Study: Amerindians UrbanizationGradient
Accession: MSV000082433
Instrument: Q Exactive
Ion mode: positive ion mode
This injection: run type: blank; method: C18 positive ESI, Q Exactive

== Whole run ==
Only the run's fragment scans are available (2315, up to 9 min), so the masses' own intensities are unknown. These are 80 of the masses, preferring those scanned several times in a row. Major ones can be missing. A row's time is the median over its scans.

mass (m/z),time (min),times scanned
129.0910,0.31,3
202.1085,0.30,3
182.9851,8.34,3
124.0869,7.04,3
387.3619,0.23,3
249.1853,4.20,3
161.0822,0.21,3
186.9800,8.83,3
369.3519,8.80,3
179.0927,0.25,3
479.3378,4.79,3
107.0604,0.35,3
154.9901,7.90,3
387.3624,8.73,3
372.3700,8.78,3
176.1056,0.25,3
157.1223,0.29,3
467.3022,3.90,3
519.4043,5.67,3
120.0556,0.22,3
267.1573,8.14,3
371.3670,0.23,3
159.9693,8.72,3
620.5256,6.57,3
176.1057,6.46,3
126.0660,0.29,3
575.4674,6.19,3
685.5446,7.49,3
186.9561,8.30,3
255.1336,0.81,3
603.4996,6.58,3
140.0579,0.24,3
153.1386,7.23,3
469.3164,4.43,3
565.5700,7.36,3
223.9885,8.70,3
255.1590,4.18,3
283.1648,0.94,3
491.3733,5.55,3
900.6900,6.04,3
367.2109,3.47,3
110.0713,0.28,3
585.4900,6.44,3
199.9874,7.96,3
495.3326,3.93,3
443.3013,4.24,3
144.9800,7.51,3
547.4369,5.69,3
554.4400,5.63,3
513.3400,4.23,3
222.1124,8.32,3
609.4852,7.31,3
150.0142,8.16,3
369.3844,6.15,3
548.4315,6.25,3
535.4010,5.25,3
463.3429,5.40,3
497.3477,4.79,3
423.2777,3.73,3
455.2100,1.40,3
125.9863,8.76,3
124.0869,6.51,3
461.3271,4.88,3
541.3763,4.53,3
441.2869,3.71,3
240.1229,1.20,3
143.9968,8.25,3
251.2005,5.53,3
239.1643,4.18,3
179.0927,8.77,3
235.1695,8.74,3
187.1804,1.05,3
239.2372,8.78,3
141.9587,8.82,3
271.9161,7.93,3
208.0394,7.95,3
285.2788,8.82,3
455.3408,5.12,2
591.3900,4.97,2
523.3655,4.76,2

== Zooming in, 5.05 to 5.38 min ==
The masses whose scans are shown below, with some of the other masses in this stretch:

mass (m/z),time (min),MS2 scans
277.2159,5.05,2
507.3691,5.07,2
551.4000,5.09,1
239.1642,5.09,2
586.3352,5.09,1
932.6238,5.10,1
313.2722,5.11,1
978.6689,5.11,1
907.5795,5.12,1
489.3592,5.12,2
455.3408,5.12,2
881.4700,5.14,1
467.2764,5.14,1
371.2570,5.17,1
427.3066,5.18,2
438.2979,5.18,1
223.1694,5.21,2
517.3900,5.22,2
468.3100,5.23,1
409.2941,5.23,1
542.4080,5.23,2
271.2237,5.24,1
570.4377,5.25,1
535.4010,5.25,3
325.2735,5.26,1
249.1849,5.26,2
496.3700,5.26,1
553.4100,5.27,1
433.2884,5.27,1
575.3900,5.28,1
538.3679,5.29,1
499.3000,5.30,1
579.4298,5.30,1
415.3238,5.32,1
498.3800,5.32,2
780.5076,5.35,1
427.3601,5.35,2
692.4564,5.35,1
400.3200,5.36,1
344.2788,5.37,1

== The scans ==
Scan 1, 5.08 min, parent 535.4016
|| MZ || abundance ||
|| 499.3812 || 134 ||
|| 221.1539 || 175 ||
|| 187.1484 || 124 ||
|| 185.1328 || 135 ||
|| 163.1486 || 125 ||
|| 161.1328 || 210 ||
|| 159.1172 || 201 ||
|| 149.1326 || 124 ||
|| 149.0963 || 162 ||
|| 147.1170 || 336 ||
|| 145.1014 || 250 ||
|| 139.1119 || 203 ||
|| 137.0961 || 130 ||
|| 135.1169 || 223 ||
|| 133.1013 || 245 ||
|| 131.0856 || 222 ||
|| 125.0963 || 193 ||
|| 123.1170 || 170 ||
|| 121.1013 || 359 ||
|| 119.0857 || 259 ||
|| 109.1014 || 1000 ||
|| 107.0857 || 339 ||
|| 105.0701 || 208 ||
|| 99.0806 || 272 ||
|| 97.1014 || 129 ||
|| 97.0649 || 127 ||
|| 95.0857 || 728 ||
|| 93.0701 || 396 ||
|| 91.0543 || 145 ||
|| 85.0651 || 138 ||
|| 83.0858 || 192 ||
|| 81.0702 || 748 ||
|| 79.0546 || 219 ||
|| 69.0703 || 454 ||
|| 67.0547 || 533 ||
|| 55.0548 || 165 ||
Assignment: Neutral losses: 2 H2O to 499.3812. Likely formula C32H54O6 ([M+H]+, ion C32H55O6+). (p = 0.73).
Possible structures for C32H54O6 [M+H]+ (probability): C=CC=CC(C)C1OC(=O)CCC=CC(C)C(O)CC(O)C=CC(C)C(O)C(C)CC(C)CCC(O)C1C: 0.21; C=CC=CC(C)C(O)C(C)C1CCC(C)CC(C)C(O)C(C)C=CC(O)CC(O)C(C)C=CCCC(=O)O1: 0.03; not listed: 0.76

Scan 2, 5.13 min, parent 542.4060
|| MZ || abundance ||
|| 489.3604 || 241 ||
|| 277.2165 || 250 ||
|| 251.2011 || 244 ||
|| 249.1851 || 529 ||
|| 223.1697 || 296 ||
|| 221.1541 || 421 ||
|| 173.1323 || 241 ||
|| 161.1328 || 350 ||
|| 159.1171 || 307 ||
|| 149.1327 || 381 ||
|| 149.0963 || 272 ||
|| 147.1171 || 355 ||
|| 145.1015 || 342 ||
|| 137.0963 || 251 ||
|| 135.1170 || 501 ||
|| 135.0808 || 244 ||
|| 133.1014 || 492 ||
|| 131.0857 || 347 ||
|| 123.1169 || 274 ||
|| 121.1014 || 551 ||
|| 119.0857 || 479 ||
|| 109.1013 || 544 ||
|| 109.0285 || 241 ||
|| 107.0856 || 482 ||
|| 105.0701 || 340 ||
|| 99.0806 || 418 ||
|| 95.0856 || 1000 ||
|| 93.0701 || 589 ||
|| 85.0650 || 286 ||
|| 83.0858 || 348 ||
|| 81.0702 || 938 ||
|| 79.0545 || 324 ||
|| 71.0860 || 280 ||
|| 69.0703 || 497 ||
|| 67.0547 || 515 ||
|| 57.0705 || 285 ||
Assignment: Likely formula C30H52O7 ([M+NH4]+, ion C30H56NO7+). A better scan would help confirm this. (p = 0.88)

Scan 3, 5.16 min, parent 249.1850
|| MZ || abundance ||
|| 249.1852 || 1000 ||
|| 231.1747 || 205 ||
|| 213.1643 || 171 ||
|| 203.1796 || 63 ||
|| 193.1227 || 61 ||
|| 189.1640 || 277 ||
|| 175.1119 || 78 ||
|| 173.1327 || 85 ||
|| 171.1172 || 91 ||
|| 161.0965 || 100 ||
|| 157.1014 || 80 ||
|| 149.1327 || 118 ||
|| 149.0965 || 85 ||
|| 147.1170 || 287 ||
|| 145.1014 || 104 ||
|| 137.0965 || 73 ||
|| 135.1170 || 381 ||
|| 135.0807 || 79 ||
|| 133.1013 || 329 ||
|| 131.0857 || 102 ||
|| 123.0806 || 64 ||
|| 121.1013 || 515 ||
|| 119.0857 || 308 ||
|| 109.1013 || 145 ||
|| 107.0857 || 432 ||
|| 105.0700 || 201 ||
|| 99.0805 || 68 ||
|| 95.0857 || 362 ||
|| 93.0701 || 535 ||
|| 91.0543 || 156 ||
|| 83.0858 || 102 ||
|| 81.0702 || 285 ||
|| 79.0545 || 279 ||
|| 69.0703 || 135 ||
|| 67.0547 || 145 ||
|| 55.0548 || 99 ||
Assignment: Fragment formulas: 107.0857 C8H11+, 93.0701 C7H9+. Composition C16H25O2+; not identified further. (p = 1.00)

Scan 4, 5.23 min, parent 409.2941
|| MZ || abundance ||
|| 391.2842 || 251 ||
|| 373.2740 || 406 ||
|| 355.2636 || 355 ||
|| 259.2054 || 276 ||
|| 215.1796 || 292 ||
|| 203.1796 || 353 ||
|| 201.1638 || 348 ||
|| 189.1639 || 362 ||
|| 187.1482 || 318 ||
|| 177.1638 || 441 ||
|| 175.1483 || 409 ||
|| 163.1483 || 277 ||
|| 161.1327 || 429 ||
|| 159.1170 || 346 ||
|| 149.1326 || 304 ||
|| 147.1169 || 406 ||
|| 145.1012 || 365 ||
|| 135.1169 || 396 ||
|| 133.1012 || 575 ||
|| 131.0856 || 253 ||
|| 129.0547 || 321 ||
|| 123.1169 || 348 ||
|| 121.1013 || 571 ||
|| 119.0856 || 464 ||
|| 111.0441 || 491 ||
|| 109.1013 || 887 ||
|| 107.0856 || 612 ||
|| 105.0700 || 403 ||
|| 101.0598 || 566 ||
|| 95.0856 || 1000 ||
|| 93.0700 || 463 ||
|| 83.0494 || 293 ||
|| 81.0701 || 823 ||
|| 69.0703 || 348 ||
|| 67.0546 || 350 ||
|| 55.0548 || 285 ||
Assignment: Fragments: 109.1013 C8H13+, 95.0856 C7H11+. Level 3: related to FA 20:4;O, with +C4H8O2 (+88.0524 Da). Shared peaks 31, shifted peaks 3. Formula C24H40O5, [M+H]+. Treat the relationship as a lead only.

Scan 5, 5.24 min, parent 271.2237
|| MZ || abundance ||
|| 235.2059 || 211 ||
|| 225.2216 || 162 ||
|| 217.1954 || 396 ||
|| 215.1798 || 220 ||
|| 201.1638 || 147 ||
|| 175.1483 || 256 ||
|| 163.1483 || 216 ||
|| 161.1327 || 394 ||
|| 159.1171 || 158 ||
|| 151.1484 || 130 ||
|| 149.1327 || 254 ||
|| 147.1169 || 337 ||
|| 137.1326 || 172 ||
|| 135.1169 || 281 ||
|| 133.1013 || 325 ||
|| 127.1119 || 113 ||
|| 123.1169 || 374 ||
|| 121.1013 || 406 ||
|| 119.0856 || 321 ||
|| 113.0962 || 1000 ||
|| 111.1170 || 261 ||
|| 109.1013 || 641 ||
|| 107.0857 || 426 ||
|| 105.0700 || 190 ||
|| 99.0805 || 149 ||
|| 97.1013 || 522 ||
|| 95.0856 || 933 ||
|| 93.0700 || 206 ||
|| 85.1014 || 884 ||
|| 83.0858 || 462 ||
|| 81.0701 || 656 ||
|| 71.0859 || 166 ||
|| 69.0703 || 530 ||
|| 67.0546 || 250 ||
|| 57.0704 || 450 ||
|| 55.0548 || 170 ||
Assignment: Low-mass fragments fit 71.0859 C5H11+, 69.0703 C5H9+, 67.0546 C5H7+, 57.0704 C4H9+, 55.0548 C4H7+.

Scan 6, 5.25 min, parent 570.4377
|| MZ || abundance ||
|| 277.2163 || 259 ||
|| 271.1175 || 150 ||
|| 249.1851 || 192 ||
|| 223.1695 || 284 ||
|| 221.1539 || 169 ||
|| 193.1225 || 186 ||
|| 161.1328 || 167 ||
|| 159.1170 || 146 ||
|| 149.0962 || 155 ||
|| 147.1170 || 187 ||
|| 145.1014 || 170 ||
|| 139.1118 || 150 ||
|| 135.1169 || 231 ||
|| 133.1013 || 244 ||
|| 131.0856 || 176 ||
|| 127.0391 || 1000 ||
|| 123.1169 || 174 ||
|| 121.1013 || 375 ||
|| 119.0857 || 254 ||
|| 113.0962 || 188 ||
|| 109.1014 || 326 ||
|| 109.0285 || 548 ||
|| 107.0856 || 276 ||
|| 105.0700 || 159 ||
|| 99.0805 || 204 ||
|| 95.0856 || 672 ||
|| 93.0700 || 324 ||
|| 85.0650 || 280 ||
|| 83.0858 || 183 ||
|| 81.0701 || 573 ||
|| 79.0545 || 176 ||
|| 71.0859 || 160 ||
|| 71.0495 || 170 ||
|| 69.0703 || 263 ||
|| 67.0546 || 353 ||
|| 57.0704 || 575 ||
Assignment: Low-mass fragments fit 109.1014 C8H13+, 95.0856 C7H11+, 81.0701 C6H9+, 67.0546 C5H7+, 57.0704 C4H9+.

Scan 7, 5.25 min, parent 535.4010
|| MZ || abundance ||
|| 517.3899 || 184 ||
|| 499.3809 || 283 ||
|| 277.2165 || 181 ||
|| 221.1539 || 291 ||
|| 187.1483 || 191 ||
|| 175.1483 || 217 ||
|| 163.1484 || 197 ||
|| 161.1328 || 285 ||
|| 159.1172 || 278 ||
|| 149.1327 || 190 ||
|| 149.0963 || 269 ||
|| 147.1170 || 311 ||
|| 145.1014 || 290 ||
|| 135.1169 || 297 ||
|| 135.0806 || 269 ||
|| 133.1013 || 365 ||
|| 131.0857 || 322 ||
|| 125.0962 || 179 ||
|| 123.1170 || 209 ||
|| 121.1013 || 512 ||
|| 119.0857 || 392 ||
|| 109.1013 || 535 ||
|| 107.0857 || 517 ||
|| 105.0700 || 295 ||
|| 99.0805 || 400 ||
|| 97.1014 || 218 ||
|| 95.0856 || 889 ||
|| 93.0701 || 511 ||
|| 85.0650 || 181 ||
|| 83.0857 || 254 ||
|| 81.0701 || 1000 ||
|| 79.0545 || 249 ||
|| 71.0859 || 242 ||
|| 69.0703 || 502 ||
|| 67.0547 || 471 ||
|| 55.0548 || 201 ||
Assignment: Neutral losses: H2O to 517.3899, 2 H2O to 499.3809. Fragments: 109.1013 C8H13+, 95.0856 C7H11+, 81.0701 C6H9+. Likely formula C32H54O6 ([M+H]+, ion C32H55O6+). (p = 0.73).
Possible structures for C32H54O6 [M+H]+ (probability): C=CC=CC(C)C1OC(=O)CCC=CC(C)C(O)CC(O)C=CC(C)C(O)C(C)CC(C)CCC(O)C1C: 0.21; C=CC=CC(C)C(O)C(C)C1CCC(C)CC(C)C(O)C(C)C=CC(O)CC(O)C(C)C=CCCC(=O)O1: 0.03; not listed: 0.76

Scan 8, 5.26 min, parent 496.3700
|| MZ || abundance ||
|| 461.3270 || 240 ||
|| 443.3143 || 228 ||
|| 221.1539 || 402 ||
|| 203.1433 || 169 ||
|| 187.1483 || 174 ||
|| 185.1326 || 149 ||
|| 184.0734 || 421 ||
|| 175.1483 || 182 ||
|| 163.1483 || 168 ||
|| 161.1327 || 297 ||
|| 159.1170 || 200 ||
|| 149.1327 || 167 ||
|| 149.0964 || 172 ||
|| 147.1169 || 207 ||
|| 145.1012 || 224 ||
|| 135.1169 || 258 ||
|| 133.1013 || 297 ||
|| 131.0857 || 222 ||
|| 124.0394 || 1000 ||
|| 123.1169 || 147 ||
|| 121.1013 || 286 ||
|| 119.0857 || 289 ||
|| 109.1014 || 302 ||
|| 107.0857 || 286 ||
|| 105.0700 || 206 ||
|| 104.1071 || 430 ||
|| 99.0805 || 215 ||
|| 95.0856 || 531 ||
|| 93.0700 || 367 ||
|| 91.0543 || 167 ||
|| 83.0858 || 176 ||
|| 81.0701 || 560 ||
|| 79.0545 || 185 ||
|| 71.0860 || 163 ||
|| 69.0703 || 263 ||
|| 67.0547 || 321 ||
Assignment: Low-mass fragments fit 104.1071 C5H14NO+, 95.0856 C7H11+, 93.0700 C7H9+, 81.0701 C6H9+, 67.0547 C5H7+.

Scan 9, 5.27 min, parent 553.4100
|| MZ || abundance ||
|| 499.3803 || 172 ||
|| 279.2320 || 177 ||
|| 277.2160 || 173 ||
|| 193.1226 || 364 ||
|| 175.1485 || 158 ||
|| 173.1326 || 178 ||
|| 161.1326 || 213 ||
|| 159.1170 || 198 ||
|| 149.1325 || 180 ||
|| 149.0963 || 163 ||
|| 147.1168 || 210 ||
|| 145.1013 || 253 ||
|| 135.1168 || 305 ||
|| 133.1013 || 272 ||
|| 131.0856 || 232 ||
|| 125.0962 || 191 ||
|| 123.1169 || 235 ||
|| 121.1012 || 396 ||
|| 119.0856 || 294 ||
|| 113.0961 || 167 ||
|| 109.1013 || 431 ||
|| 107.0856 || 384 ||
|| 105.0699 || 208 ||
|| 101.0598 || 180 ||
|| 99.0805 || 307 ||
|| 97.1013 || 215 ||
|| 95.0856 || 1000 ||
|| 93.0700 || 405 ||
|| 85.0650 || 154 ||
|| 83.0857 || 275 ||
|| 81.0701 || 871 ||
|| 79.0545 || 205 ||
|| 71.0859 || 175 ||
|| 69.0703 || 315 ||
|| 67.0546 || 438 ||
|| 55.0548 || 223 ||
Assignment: Neutral losses: 3 H2O to 499.3803. Ion formula probably C32H57O7+. This ion alone may not settle the call. (p = 0.90)

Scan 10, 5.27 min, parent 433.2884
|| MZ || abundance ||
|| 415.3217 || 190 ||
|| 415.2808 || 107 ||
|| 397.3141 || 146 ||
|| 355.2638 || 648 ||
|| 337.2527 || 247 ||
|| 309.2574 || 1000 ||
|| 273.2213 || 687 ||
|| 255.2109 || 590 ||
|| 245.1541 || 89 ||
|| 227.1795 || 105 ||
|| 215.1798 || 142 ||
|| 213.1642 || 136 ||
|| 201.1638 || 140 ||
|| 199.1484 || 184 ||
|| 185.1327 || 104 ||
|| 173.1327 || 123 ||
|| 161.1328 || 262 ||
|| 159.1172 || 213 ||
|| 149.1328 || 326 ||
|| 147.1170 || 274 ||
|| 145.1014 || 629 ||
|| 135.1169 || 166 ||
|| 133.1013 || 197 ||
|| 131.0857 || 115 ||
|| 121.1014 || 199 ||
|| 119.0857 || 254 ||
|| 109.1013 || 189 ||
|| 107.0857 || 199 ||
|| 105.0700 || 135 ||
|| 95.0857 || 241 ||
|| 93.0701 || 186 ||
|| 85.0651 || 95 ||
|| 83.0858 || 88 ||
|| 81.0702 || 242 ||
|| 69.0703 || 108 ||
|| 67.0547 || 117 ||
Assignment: Candidate ion formulas, none certain: C25H41N2O2S+ 0.51. The first would be C25H40N2O2S as [M+H]+. If C25H41N2O2S+: assigned product ions: 355.2638 C24H35O2+, 309.2574 C23H33+, 273.2213 C19H29O+, 145.1014 C11H13+.

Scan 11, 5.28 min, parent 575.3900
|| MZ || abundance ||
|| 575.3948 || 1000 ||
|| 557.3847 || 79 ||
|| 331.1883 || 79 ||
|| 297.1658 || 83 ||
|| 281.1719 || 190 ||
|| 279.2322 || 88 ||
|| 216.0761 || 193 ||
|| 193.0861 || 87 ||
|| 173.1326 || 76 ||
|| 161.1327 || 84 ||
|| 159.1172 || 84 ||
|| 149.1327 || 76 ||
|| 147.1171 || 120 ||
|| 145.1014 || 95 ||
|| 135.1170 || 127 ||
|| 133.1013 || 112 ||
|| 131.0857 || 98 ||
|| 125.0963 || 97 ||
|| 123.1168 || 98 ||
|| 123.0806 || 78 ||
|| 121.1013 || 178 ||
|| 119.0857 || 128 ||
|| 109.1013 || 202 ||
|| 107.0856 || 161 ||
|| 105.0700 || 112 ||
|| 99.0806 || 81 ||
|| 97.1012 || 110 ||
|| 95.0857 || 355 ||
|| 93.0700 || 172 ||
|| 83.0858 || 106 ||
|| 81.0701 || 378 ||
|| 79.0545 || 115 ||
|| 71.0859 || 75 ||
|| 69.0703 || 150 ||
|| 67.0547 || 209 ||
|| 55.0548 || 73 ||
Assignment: Low-mass fragments fit 109.1013 C8H13+, 95.0857 C7H11+, 93.0700 C7H9+, 81.0701 C6H9+, 67.0547 C5H7+. Candidate ion formulas, none certain: C29H55N2O9+ 0.14.

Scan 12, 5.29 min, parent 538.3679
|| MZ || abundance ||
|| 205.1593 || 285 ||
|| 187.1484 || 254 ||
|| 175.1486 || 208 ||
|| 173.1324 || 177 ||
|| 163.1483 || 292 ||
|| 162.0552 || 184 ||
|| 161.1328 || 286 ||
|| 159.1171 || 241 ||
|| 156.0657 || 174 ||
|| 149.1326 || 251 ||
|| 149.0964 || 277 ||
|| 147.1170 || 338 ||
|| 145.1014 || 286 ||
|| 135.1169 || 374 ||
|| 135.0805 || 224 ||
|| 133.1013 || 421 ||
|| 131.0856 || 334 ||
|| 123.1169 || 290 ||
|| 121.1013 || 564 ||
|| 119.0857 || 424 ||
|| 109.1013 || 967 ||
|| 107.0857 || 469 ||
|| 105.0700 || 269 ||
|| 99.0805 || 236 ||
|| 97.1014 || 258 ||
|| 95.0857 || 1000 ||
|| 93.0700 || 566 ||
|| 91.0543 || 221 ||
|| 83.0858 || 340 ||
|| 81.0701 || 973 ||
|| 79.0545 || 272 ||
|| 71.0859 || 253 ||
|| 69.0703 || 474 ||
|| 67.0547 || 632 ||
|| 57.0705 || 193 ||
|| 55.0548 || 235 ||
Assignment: Low-mass fragments fit 109.1013 C8H13+, 95.0857 C7H11+, 93.0700 C7H9+, 81.0701 C6H9+, 67.0547 C5H7+. Candidate ion formulas, none certain: C37H48NO2+ 0.34.

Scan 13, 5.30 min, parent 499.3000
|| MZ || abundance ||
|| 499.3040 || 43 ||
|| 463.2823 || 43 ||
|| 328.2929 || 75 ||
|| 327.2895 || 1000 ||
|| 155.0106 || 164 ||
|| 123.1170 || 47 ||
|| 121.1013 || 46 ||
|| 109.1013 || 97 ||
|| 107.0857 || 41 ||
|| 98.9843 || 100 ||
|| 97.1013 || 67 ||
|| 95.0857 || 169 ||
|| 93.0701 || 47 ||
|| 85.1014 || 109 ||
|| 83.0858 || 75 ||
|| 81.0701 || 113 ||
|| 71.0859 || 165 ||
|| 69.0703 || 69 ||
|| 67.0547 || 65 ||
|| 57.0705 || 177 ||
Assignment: Fragments: 327.2895 C20H39O3+, 57.0705 C4H9+. Tentatively the lipid LPG 17:0 (C23H47O9P, [M+H]+). (p = 0.65)

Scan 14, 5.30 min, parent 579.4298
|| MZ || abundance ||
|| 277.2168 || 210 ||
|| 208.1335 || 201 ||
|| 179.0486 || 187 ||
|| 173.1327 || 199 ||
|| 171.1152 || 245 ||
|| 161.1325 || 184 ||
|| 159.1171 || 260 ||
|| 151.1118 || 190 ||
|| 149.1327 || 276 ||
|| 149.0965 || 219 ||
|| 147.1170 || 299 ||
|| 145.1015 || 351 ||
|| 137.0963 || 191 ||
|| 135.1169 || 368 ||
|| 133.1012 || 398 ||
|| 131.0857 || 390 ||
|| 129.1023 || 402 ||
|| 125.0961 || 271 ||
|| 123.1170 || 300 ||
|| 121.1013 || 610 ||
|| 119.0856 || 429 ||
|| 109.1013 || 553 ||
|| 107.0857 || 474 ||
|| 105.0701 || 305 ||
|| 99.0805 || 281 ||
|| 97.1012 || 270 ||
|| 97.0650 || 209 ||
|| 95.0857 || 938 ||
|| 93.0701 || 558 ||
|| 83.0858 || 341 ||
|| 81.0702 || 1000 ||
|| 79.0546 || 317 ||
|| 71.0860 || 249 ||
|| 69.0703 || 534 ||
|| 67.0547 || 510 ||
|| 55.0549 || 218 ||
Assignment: Ion formula probably C30H60NO9+. The selected precursor is its M+1 isotope peak. (p = 0.53)

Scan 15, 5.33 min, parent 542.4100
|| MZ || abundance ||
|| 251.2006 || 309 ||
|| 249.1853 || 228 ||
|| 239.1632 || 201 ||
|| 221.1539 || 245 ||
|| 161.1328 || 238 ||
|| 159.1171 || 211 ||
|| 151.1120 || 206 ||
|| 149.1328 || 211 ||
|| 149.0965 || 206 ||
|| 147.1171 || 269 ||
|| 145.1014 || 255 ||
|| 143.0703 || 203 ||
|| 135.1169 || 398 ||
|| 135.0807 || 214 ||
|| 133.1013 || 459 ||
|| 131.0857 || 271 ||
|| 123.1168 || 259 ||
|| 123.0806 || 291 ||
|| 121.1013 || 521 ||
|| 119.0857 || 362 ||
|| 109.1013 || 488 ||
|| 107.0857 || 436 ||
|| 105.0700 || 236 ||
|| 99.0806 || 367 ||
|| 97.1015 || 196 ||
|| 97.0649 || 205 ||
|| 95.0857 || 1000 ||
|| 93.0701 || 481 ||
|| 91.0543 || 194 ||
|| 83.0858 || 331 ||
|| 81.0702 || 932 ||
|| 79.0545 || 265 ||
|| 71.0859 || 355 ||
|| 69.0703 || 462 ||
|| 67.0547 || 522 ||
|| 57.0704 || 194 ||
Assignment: Assigned ions: 95.0857 C7H11+, 81.0702 C6H9+, 67.0547 C5H7+. Likely formula C30H52O7 ([M+NH4]+, ion C30H56NO7+). (p = 0.77).
Possible structures for C30H52O7 [M+NH4]+ (probability): Cubensic acid, CCC(C)CC(C=C(C)C(O)C(C)C=CC(O)C(C)C=CC(O)C(C)C=C(C)C(O)C(C)C(=O)O)CO: 0.12; C=CC(C=C(O)C(O)C(C)C=CC(O)C(C)CCC(O)C(C)C=C(C)C(O)C(C)C(=O)O)CC(C)CC: 0.12; not listed: 0.76

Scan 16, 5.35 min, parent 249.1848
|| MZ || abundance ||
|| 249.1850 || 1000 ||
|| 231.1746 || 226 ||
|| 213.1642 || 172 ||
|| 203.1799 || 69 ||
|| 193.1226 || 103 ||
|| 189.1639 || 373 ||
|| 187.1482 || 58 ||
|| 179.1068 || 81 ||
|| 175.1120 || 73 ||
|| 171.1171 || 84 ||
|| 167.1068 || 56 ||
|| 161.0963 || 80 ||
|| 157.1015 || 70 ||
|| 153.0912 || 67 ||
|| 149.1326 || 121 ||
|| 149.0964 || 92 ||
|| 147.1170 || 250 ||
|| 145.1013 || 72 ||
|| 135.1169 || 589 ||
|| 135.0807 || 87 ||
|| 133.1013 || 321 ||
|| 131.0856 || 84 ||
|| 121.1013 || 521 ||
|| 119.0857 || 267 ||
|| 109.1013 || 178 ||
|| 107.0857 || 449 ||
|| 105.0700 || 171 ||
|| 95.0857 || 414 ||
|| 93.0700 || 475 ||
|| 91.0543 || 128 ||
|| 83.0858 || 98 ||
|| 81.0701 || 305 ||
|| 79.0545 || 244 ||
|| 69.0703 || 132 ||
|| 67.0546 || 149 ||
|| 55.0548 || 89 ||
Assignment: Assigned product ions: 135.1169 C10H15+, 93.0700 C7H9+. Composition C16H25O2+; not identified further. (p = 1.00)

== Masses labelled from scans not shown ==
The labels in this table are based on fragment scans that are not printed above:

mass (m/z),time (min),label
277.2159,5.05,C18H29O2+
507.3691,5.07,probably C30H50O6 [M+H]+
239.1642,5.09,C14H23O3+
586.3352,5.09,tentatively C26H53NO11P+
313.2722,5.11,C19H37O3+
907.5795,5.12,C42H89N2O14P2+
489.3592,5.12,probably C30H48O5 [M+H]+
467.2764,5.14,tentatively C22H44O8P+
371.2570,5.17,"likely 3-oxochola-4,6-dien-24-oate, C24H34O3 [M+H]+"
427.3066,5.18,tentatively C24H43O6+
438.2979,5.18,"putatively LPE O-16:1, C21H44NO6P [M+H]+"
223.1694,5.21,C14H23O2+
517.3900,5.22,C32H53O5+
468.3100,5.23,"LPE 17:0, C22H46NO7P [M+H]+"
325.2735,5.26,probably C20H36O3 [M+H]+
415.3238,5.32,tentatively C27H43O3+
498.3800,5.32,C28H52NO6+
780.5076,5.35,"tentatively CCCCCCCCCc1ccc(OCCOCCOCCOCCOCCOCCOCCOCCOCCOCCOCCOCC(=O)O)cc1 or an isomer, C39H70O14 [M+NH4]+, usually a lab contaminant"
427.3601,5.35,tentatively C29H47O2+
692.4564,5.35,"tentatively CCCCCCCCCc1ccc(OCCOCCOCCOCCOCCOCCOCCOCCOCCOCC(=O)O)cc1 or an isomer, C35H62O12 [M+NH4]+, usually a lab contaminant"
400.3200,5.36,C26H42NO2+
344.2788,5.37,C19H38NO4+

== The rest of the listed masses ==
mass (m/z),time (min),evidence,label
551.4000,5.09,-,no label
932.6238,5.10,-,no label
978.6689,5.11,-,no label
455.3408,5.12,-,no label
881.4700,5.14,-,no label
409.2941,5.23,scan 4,probably C24H40O5 [M+H]+
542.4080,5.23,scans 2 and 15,probably C30H52O7 [M+NH4]+
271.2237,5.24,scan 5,no label
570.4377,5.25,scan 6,no label
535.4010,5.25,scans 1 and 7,probably C32H54O6 [M+H]+
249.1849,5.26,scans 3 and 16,C16H25O2+
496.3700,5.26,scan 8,no label
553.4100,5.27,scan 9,tentatively C32H57O7+
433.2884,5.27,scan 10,no label
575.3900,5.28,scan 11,no label
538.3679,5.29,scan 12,no label
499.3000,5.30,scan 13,"tentatively LPG 17:0, C23H47O9P [M+H]+"
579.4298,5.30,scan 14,perhaps an isotope peak of C30H60NO9+